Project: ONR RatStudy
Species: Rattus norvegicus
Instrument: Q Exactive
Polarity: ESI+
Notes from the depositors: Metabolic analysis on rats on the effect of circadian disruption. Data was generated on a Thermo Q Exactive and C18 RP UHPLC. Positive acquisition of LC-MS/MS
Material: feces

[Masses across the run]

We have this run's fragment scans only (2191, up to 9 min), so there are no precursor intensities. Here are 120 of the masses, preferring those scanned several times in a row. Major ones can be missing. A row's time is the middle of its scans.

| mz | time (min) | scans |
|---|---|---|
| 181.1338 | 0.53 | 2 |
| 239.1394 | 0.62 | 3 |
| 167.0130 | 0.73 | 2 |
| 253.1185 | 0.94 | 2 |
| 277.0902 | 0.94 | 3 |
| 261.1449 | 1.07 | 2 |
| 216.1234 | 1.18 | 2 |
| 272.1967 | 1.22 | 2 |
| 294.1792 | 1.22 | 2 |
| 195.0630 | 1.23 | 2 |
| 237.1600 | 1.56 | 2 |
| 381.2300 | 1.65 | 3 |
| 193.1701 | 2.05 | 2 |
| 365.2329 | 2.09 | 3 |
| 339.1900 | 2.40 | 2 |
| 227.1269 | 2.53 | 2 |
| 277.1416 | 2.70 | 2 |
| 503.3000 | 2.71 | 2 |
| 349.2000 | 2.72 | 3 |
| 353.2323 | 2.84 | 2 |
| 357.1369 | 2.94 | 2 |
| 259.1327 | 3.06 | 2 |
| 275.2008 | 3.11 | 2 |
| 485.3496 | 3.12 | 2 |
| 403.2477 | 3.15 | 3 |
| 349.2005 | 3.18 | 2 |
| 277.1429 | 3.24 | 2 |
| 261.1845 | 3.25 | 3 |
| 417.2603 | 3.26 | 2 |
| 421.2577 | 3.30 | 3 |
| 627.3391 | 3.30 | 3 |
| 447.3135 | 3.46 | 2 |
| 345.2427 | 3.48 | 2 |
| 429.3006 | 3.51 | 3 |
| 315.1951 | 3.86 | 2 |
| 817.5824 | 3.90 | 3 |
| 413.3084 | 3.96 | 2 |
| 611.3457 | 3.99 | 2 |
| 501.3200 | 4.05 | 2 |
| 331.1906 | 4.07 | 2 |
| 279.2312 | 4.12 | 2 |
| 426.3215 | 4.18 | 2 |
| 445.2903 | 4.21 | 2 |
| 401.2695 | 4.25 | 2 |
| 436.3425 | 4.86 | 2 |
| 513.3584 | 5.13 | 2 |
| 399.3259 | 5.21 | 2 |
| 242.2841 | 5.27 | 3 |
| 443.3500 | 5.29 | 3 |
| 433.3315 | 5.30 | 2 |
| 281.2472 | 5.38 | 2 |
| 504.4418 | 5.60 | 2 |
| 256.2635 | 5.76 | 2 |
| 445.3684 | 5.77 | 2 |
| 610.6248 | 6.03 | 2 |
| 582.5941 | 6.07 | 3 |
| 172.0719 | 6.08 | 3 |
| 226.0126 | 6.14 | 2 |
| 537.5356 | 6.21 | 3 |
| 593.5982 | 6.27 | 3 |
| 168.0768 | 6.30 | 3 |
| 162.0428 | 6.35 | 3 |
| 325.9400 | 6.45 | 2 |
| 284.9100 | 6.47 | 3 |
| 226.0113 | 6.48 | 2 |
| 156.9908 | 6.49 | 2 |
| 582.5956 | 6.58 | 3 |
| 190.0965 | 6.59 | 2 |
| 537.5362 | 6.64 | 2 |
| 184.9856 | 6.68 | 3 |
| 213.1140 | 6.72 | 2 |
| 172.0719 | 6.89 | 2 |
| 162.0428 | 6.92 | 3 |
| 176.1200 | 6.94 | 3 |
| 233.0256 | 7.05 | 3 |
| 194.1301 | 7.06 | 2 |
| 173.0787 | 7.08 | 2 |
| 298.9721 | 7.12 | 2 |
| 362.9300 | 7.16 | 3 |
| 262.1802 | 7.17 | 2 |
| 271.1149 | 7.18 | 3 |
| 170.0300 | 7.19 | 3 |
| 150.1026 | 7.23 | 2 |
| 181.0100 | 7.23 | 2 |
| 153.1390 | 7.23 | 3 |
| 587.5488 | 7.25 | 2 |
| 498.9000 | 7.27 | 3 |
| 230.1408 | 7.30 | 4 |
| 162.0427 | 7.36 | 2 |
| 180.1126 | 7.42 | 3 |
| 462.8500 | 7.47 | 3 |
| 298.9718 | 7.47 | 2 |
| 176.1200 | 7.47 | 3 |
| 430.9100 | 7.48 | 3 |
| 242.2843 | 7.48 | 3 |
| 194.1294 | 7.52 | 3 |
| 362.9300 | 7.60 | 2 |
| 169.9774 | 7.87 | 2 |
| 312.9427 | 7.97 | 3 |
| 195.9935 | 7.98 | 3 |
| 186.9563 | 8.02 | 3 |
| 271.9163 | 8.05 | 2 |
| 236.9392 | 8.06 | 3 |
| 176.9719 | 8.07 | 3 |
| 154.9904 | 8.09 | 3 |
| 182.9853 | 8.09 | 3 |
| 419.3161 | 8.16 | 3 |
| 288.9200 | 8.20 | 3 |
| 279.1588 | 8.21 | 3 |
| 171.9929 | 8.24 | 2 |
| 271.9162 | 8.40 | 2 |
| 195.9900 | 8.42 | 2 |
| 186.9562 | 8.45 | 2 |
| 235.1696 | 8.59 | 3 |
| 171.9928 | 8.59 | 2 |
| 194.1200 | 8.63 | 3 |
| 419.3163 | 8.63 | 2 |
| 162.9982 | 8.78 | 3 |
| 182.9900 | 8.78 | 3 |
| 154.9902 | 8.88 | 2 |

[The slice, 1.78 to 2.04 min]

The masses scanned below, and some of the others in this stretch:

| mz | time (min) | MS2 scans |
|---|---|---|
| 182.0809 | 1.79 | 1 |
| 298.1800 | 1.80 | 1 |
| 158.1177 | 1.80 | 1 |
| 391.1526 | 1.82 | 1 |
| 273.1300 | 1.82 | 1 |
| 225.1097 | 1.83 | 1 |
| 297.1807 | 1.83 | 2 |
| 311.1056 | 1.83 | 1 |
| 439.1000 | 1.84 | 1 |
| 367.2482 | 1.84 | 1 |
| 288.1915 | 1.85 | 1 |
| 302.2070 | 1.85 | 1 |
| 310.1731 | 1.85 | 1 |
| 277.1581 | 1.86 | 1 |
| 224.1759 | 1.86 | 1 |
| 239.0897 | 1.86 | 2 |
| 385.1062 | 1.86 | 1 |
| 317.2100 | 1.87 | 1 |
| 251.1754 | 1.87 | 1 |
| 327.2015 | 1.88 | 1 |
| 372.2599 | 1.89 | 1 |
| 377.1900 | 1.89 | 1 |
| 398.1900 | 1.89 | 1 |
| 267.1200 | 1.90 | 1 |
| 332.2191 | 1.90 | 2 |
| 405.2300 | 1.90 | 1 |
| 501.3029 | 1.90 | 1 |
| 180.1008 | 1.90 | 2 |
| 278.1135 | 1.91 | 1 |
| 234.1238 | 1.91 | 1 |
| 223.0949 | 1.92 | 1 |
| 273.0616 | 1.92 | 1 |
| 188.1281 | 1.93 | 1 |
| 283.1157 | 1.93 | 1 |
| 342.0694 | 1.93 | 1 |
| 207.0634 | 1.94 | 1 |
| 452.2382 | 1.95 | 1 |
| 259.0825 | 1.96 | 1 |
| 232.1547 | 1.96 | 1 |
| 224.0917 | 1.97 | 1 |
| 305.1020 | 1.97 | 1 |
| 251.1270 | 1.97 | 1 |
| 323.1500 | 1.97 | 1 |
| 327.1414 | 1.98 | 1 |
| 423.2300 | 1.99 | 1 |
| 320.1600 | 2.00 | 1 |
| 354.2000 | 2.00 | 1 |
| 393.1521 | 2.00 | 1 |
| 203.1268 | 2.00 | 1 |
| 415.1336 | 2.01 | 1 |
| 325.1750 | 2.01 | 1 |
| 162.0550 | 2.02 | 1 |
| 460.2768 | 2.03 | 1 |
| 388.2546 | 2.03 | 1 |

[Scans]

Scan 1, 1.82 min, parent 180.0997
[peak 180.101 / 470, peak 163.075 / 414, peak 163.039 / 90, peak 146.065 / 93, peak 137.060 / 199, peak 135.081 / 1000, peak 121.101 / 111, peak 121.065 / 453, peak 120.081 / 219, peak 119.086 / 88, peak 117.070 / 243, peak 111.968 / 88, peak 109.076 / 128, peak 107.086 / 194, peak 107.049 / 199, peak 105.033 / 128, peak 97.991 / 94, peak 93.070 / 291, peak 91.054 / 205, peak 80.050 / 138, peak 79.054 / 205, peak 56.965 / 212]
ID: Small ions: 109.076 C6H9N2+.

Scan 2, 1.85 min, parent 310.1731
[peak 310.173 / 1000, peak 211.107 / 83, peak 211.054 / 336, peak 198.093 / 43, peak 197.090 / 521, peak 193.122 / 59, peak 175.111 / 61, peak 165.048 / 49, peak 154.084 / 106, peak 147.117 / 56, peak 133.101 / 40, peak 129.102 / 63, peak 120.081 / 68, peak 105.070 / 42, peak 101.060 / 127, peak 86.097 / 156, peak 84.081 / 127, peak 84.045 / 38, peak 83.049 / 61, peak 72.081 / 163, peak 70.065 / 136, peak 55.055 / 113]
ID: Tentative composition C13H25N3NaO4+.
Fragment ions:
310.173 C13H25N3NaO4+ precursor
211.107 C10H15N2O3+
197.090 C7H14N2NaO3+ loss of C6H11NO
193.122 C12H17O2+
154.084 C6H13NNaO2+ loss of C7H12N2O2
147.117 C11H15+
133.101 C10H13+
129.102 C6H13N2O+ loss of C7H12NNaO3
120.081 C8H10N+
105.070 C8H9+
101.060 C5H9O2+
86.097 C5H12N+
84.081 C5H10N+
84.045 C4H6NO+
83.049 C5H7O+
72.081 C4H10N+
70.065 C4H8N+
55.055 C4H7+

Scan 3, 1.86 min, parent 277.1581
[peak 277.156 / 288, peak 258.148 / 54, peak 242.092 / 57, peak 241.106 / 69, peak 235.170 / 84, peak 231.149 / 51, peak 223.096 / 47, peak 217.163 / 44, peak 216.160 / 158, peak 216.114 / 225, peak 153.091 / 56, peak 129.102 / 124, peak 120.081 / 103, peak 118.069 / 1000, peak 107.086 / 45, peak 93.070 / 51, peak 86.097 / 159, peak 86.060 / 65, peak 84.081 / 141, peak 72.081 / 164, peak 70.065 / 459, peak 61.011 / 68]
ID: Tentative composition C12H25N2O3S+. Class: Carboxylic acids and derivatives.
Fragment ions:
277.156 C12H25N2O3S+ precursor
216.160 C11H22NO3+ loss of CH3NS
153.091 C9H13O2+
129.102 C6H13N2O+ loss of C6H12O2S
120.081 C8H10N+
118.069 C5H12NS+ loss of C7H13NO3
107.086 C8H11+
93.070 C7H9+
86.097 C5H12N+ loss of C7H13NO3S
86.060 C4H8NO+ loss of C8H17NO2S
84.081 C5H10N+ loss of C7H15NO3S
72.081 C4H10N+
70.065 C4H8N+
61.011 C2H5S+

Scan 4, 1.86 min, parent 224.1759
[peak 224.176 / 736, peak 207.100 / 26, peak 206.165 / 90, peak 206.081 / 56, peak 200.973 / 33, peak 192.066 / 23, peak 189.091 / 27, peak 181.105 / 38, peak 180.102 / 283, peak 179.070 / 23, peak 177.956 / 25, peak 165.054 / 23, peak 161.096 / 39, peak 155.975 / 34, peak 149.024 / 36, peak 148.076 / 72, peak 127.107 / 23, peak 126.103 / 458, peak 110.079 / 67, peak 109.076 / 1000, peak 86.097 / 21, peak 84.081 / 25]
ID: C12H22N3O+; most likely C12H21N3O as [M+H]+. No structure assigned. A better scan would help confirm this.
Fragment ions:
224.176 C12H22N3O+ precursor
206.165 C12H20N3+ loss of H2O
126.103 C6H12N3+ loss of C6H10O
109.076 C6H9N2+ loss of C6H13NO

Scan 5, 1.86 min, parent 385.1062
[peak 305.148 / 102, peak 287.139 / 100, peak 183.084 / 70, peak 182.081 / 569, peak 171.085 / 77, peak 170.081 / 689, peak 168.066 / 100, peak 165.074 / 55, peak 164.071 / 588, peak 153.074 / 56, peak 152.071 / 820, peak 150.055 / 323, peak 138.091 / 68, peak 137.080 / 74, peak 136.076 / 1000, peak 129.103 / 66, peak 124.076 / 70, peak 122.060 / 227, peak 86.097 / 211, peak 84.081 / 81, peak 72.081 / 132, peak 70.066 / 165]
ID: Losses from the precursor: SO3 to 305.148. Small ions: 168.066 C8H10NO3+, 129.103 C6H13N2O+, 86.097 C5H12N+, 84.081 C5H10N+, 72.081 C4H10N+, 70.066 C4H8N+. Commonly read as 86.097 (leucine or isoleucine immonium), 70.066 (proline immonium), though other structures fit. Formula candidates: C16H21N2O7S+ 0.35.

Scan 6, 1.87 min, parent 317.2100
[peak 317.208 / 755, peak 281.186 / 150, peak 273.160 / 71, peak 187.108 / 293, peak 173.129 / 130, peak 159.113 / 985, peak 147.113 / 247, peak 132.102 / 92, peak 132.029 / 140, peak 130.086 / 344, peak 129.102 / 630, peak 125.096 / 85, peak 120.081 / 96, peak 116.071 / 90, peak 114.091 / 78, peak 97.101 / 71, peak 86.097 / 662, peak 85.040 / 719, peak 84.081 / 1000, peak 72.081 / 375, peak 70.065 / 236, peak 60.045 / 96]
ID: Small ions: 116.071 C5H10NO2+, 97.101 C7H13+, 86.097 C5H12N+, 85.040 C3H5N2O+, 84.081 C5H10N+, 72.081 C4H10N+, 70.065 C4H8N+, 60.045 C2H6NO+. Commonly read as 86.097 (leucine or isoleucine immonium), 84.081 (lysine or pipecolate immonium), 70.065 (proline immonium), though other structures fit.

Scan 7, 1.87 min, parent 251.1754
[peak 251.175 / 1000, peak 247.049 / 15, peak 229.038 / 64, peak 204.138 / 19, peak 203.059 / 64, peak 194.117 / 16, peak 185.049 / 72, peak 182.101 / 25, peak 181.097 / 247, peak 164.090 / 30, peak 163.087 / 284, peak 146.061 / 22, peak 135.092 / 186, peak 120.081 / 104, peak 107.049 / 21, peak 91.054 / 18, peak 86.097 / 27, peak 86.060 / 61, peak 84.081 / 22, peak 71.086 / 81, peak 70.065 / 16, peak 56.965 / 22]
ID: C14H23N2O2+; most likely C14H22N2O2 as [M+H]+. No structure assigned.
Fragment ions:
251.175 C14H23N2O2+ precursor
204.138 C13H18NO+ loss of CH5NO
194.117 C11H16NO2+ loss of C3H7N
181.097 C9H13N2O2+ loss of C5H10
163.087 C9H11N2O+ loss of C5H12O
135.092 C8H11N2+ loss of C6H12O2
120.081 C8H10N+ loss of C6H13NO2
107.049 C7H7O+ loss of C7H16N2O
91.054 C7H7+ loss of C7H16N2O2
86.097 C5H12N+ loss of C9H11NO2
86.060 C4H8NO+ loss of C10H15NO
84.081 C5H10N+ loss of C9H13NO2
71.086 C5H11+ loss of C9H12N2O2
70.065 C4H8N+ loss of C10H15NO2

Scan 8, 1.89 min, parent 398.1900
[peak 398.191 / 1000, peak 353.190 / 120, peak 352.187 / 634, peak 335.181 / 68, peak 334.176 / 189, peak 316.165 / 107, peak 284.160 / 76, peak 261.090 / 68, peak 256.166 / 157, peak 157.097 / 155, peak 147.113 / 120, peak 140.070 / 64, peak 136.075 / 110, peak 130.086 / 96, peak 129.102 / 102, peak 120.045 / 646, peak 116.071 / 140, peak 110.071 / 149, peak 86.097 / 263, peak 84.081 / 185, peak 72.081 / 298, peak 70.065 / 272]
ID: Tentative composition C18H28N3O7+.
Fragment ions:
398.191 C18H28N3O7+ precursor
352.187 C17H26N3O5+ loss of CH2O2
334.176 C17H24N3O4+ loss of CH2O2 + H2O
316.165 C17H22N3O3+
284.160 C13H22N3O4+ loss of C5H6O3
256.166 C12H22N3O3+ loss of C6H6O4
157.097 C7H13N2O2+
147.113 C6H15N2O2+
136.075 C8H10NO+
130.086 C6H12NO2+
129.102 C6H13N2O+
120.045 C7H6NO+
116.071 C5H10NO2+
110.071 C5H8N3+
86.097 C5H12N+
84.081 C5H10N+
72.081 C4H10N+
70.065 C4H8N+

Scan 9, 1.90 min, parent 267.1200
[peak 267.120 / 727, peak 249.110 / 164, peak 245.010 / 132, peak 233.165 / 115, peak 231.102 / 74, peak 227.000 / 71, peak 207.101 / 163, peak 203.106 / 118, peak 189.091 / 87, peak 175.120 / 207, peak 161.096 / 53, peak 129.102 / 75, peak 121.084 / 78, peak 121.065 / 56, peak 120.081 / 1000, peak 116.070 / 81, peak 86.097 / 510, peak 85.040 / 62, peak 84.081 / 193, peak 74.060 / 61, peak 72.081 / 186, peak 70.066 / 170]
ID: Losses from the precursor: H2O to 249.110. Formula candidates: C10H15N6O3+ 0.72. The first would be C10H14N6O3 as [M+H]+. Under C10H15N6O3+: peaks explained: 249.110 C10H13N6O2+, 129.102 C6H13N2O+, 116.070 C5H10NO2+, 86.097 C5H12N+, 85.040 C3H5N2O+, 84.081 C5H10N+, 74.060 C3H8NO+, 72.081 C4H10N+, 70.066 C4H8N+.

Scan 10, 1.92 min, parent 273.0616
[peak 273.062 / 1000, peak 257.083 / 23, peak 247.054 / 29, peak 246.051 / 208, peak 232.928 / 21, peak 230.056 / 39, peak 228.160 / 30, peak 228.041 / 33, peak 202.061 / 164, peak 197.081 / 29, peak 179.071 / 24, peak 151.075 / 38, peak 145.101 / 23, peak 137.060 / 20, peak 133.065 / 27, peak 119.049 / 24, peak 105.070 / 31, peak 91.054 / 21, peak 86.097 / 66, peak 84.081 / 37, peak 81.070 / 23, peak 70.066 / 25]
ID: Reads as metal adduct ion.

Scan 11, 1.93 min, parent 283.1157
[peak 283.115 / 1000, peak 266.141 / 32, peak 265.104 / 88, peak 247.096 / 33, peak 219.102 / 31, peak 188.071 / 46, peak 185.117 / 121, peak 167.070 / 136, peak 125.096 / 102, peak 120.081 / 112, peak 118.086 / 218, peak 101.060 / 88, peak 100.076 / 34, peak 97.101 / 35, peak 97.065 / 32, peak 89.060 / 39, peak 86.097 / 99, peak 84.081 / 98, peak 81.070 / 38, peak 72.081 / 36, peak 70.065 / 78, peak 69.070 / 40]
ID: Losses from the precursor: H2O to 265.104. Small ions: 120.081 C8H10N+, 118.086 C5H12NO2+, 97.101 C7H13+, 89.060 C4H9O2+, 86.097 C5H12N+, 84.081 C5H10N+, 81.070 C6H9+, 72.081 C4H10N+, 70.065 C4H8N+, 69.070 C5H9+. Commonly read as 120.081 (phenylalanine immonium), 89.060 (polyethylene glycol unit), 86.097 (leucine or isoleucine immonium), though other structures fit.

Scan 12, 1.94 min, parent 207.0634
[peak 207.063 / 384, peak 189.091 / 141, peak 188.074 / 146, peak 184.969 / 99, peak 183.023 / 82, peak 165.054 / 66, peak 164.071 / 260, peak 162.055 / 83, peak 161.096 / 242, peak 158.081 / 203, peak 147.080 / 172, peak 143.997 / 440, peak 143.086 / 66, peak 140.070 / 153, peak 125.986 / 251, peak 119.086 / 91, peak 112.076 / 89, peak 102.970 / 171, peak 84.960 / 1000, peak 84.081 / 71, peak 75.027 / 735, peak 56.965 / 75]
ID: Composition C9H12NaO4+; not identified further. A better scan would help confirm this. Some main peaks are unassigned, so the spectrum may be mixed.

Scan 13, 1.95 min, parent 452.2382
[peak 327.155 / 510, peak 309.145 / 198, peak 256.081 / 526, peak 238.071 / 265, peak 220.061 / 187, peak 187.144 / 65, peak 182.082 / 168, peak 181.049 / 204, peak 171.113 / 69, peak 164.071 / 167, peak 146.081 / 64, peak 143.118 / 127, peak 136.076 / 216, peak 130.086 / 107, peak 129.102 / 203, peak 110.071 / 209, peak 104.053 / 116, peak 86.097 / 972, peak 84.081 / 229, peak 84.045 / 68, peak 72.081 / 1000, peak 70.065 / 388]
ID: Small ions: 146.081 C6H12NO3+, 86.097 C5H12N+, 84.081 C5H10N+, 84.045 C4H6NO+, 72.081 C4H10N+, 70.065 C4H8N+. Commonly read as 86.097 (leucine or isoleucine immonium), 84.081 (lysine or pipecolate immonium), 70.065 (proline immonium), though other structures fit. Formula candidates: C22H34N3O7+ 0.12.

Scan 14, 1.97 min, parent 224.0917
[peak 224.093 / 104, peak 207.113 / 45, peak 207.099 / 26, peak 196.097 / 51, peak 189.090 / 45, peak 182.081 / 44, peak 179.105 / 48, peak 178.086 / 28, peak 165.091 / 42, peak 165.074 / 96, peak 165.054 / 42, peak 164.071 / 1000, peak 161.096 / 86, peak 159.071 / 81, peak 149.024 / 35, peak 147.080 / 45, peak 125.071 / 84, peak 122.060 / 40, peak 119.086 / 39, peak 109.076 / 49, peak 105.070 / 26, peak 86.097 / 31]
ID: C11H14NO4+; most likely C11H13NO4 as [M+H]+. No structure assigned.
Fragment ions:
224.093 C11H14NO4+ precursor
196.097 C10H14NO3+ loss of CO
182.081 C9H12NO3+ loss of C2H2O
165.091 C10H13O2+ loss of CHNO2
165.054 C9H9O3+ loss of C2H5NO
164.071 C9H10NO2+ loss of C2H4O2
147.080 C10H11O+ loss of CH3NO3
122.060 C7H8NO+ loss of C4H6O3

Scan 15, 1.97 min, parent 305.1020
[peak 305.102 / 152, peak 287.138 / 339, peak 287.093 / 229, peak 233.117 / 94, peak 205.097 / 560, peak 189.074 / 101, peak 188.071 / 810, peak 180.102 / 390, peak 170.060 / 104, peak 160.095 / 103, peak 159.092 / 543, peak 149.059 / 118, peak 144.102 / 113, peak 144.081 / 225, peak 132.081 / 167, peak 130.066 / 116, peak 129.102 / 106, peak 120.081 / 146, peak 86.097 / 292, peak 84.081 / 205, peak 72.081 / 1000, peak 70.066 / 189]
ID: Losses from the precursor: H2O to 287.093. Small ions: 159.092 C10H11N2+, 144.081 C10H10N+, 132.081 C9H10N+, 130.066 C9H8N+, 120.081 C8H10N+, 86.097 C5H12N+, 84.081 C5H10N+, 72.081 C4H10N+, 70.066 C4H8N+. Commonly read as 159.092 (tryptophan immonium), 86.097 (leucine or isoleucine immonium), 84.081 (lysine or pipecolate immonium), though other structures fit.

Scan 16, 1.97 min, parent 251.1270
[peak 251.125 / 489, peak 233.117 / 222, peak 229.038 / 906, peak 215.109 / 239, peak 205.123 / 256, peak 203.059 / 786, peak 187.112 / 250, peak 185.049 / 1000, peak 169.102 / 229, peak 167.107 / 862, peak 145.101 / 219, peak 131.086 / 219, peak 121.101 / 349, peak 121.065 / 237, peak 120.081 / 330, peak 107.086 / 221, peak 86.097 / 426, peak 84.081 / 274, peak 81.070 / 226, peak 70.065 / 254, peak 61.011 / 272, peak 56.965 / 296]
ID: Losses from the precursor: H2O to 233.117, CH2O2 to 205.123, CH2O2 + H2O to 187.112. Small ions: 145.101 C11H13+, 131.086 C10H11+, 120.081 C8H10N+, 107.086 C8H11+, 86.097 C5H12N+, 84.081 C5H10N+, 81.070 C6H9+, 70.065 C4H8N+. Commonly read as 120.081 (phenylalanine immonium), 86.097 (leucine or isoleucine immonium), 84.081 (lysine or pipecolate immonium), though other structures fit.

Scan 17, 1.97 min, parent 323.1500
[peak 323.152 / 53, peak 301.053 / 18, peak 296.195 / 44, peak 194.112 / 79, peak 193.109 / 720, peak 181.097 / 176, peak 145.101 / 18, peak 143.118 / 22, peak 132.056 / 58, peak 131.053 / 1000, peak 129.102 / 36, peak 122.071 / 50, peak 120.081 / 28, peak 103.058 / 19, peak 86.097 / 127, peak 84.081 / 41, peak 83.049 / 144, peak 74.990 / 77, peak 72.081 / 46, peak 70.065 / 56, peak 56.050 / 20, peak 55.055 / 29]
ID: Small ions: 122.071 C6H8N3+, 86.097 C5H12N+, 70.065 C4H8N+.

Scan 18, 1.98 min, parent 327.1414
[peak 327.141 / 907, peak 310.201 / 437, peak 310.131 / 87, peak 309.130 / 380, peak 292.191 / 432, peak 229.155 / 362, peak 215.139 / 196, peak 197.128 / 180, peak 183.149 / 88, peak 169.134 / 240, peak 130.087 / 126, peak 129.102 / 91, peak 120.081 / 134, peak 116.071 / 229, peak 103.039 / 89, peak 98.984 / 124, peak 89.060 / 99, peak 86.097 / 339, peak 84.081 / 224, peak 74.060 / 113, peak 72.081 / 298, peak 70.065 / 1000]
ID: Losses from the precursor: H2O to 309.130. Small ions: 130.087 C6H12NO2+, 120.081 C8H10N+, 116.071 C5H10NO2+, 103.039 C4H7O3+, 89.060 C4H9O2+, 86.097 C5H12N+, 84.081 C5H10N+, 74.060 C3H8NO+, 72.081 C4H10N+, 70.065 C4H8N+. Commonly read as 86.097 (leucine or isoleucine immonium), 84.081 (lysine or pipecolate immonium), 70.065 (proline immonium), though other structures fit.

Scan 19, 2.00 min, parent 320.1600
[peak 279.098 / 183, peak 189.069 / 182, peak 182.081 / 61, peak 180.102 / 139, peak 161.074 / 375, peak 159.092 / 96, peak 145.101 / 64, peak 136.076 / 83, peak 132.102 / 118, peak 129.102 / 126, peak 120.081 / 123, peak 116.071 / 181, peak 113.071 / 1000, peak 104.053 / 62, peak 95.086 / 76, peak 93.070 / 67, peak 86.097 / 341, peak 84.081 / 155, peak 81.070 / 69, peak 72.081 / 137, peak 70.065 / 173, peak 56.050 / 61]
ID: Tentative composition C16H22N3O4+. A better scan would help confirm this.
Fragment ions:
189.069 C15H9+
182.081 C9H12NO3+ loss of C7H10N2O
180.102 C10H14NO2+ loss of C6H8N2O2
159.092 C10H11N2+ loss of C6H11NO4
145.101 C11H13+ loss of C5H9N3O4
136.076 C8H10NO+ loss of C8H12N2O3
132.102 C6H14NO2+ loss of C10H8N2O2
129.102 C6H13N2O+ loss of C10H9NO3
120.081 C8H10N+
116.071 C5H10NO2+
113.071 C5H9N2O+
95.086 C7H11+
93.070 C7H9+
86.097 C5H12N+
84.081 C5H10N+
81.070 C6H9+
72.081 C4H10N+
70.065 C4H8N+
56.050 C3H6N+

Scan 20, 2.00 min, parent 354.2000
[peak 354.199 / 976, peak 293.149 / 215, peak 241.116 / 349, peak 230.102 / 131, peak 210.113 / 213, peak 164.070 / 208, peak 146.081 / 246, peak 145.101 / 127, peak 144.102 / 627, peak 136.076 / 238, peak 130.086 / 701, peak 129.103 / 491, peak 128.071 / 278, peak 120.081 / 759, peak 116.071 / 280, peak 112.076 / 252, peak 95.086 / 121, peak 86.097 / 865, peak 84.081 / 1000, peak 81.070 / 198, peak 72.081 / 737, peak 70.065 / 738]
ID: C15H29N3NaO5+; most likely C15H29N3O5 as [M+Na]+. No structure assigned.
Fragment ions:
354.199 C15H29N3NaO5+ precursor
241.116 C9H18N2NaO4+ loss of C6H11NO
230.102 C10H16NO5+ loss of C5H13N2Na
210.113 C11H16NO3+
164.070 C9H10NO2+
146.081 C6H12NO3+
145.101 C11H13+
144.102 C7H14NO2+
136.076 C8H10NO+
130.086 C6H12NO2+
129.103 C6H13N2O+
128.071 C6H10NO2+
120.081 C8H10N+
116.071 C5H10NO2+
112.076 C6H10NO+
95.086 C7H11+
86.097 C5H12N+
84.081 C5H10N+
81.070 C6H9+
72.081 C4H10N+
70.065 C4H8N+

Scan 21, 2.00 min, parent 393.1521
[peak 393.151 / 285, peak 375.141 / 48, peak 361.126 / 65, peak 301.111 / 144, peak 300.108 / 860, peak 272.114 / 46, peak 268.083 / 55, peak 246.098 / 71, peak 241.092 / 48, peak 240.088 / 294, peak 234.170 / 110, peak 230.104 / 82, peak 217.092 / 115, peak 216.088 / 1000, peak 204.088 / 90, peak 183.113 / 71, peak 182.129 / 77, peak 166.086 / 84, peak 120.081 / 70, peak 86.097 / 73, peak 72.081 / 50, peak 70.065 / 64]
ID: [M+H]+ of C16H20N6O6; best candidate, uncertain: COC(=O)NC(C(=O)OC)C(O)Cc1c(C)nc2n(C)c3nc[nH]c3c(=O)n12.
Possible structures for C16H20N6O6 [M+H]+ (probability):
COC(=O)NC(C(=O)OC)C(O)Cc1c(C)nc2n(C)c3nc[nH]c3c(=O)n12 (65%)
COC(=O)NC(CC(O)c1c(C)nc2n(C)c3nc[nH]c3c(=O)n12)C(=O)OC (in silico) (3%)
none of these (32%)
Fragment ions:
393.151 C16H21N6O6+ precursor
375.141 C16H19N6O5+ loss of H2O
361.126 C15H17N6O5+ loss of CH4O
300.108 C14H14N5O3+ loss of C2H7NO3
216.088 C10H10N5O+ loss of C6H11NO5
204.088 C9H10N5O+ loss of C7H11NO5
183.113 C9H15N2O2+
182.129 C9H16N3O+
166.086 C9H12NO2+
120.081 C8H10N+
86.097 C5H12N+
72.081 C4H10N+
70.065 C4H8N+

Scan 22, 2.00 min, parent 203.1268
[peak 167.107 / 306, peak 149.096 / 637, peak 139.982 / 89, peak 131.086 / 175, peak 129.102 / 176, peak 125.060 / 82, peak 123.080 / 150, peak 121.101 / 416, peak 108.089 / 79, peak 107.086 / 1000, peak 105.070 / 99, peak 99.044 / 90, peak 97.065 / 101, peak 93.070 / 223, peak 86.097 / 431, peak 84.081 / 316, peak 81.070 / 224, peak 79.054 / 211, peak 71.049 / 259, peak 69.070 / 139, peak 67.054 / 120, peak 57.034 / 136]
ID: Losses from the precursor: 2 H2O to 167.107, 3 H2O to 149.096. Small ions: 86.097 C5H12N+, 84.081 C5H10N+, 81.070 C6H9+, 71.049 C4H7O+, 69.070 C5H9+, 67.054 C5H7+, 57.034 C3H5O+. Commonly read as 86.097 (leucine or isoleucine immonium), 84.081 (lysine or pipecolate immonium), though other structures fit.

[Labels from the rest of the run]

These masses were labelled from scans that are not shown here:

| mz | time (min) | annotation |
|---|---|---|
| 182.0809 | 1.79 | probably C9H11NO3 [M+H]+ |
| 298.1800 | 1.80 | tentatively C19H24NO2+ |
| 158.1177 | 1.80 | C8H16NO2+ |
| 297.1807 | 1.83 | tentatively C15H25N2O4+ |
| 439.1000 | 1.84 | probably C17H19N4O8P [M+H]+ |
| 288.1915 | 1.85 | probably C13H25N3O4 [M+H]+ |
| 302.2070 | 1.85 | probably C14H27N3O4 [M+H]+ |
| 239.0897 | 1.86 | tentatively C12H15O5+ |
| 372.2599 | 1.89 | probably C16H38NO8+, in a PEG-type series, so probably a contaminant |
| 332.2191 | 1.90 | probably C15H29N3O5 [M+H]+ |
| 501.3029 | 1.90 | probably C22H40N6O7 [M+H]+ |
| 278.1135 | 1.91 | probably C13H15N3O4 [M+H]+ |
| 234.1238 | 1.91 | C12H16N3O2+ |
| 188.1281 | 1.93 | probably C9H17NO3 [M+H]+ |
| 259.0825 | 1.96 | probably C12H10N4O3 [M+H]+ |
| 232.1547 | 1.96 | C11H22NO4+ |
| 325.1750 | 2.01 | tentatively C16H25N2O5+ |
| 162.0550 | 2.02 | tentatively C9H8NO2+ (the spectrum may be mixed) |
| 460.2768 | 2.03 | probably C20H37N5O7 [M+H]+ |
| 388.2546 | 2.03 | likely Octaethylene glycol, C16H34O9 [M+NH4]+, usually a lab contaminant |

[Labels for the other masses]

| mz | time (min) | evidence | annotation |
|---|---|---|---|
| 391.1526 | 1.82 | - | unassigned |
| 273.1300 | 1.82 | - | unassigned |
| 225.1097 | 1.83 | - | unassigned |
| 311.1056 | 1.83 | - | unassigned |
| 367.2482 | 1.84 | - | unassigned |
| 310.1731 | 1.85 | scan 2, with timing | probably [M+Na]+ of the molecule that gives 288.1915 (C13H25N3O4) |
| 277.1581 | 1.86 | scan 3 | tentatively C12H25N2O3S+ |
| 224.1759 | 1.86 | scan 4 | probably C12H21N3O [M+H]+ |
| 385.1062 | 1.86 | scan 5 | unassigned |
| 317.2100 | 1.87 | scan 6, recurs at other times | unassigned (perhaps background, or a peak's tail) |
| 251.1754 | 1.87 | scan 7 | probably C14H22N2O2 [M+H]+ |
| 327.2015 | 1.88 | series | probably an ethoxylated polymer, one of a series 44.026 Da apart in neutral mass |
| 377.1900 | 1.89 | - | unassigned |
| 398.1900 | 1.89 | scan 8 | tentatively C18H28N3O7+ |
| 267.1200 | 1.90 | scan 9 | unassigned |
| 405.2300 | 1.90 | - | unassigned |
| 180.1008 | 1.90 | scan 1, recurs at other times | unassigned (perhaps background, or a peak's tail) |
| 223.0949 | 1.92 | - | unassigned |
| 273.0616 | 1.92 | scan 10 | probably a metal adduct ion |
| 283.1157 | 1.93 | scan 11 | unassigned |
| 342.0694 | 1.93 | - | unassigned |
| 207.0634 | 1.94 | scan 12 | probably C9H12NaO4+ (the spectrum may be mixed) |
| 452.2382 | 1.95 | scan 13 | unassigned |
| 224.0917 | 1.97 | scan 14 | probably C11H13NO4 [M+H]+ |
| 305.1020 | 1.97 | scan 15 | unassigned |
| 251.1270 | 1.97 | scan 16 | unassigned |
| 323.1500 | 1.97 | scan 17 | unassigned |
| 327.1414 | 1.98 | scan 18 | unassigned |
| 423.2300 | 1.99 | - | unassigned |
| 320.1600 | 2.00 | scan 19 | tentatively C16H22N3O4+ |
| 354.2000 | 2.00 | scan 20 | probably C15H29N3O5 [M+Na]+ |
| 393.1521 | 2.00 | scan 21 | tentatively COC(=O)NC(C(=O)OC)C(O)Cc1c(C)nc2n(C)c3nc[nH]c3c(=O)n12, C16H20N6O6 [M+H]+ |
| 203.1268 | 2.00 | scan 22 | unassigned |
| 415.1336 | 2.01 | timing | probably [M+Na]+ of the molecule that gives 393.1521 (C16H20N6O6) |

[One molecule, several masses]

- At 1.85 min, 2 masses probably come from one molecule, C13H25N3O4: 288.1915 [M+H]+ and 310.1731 [M+Na]+.
- At 2.00 min, 2 masses probably come from one molecule, tentatively COC(=O)NC(C(=O)OC)C(O)Cc1c(C)nc2n(C)c3nc[nH]c3c(=O)n12 (C16H20N6O6): 393.1521 [M+H]+ and 415.1336 [M+Na]+.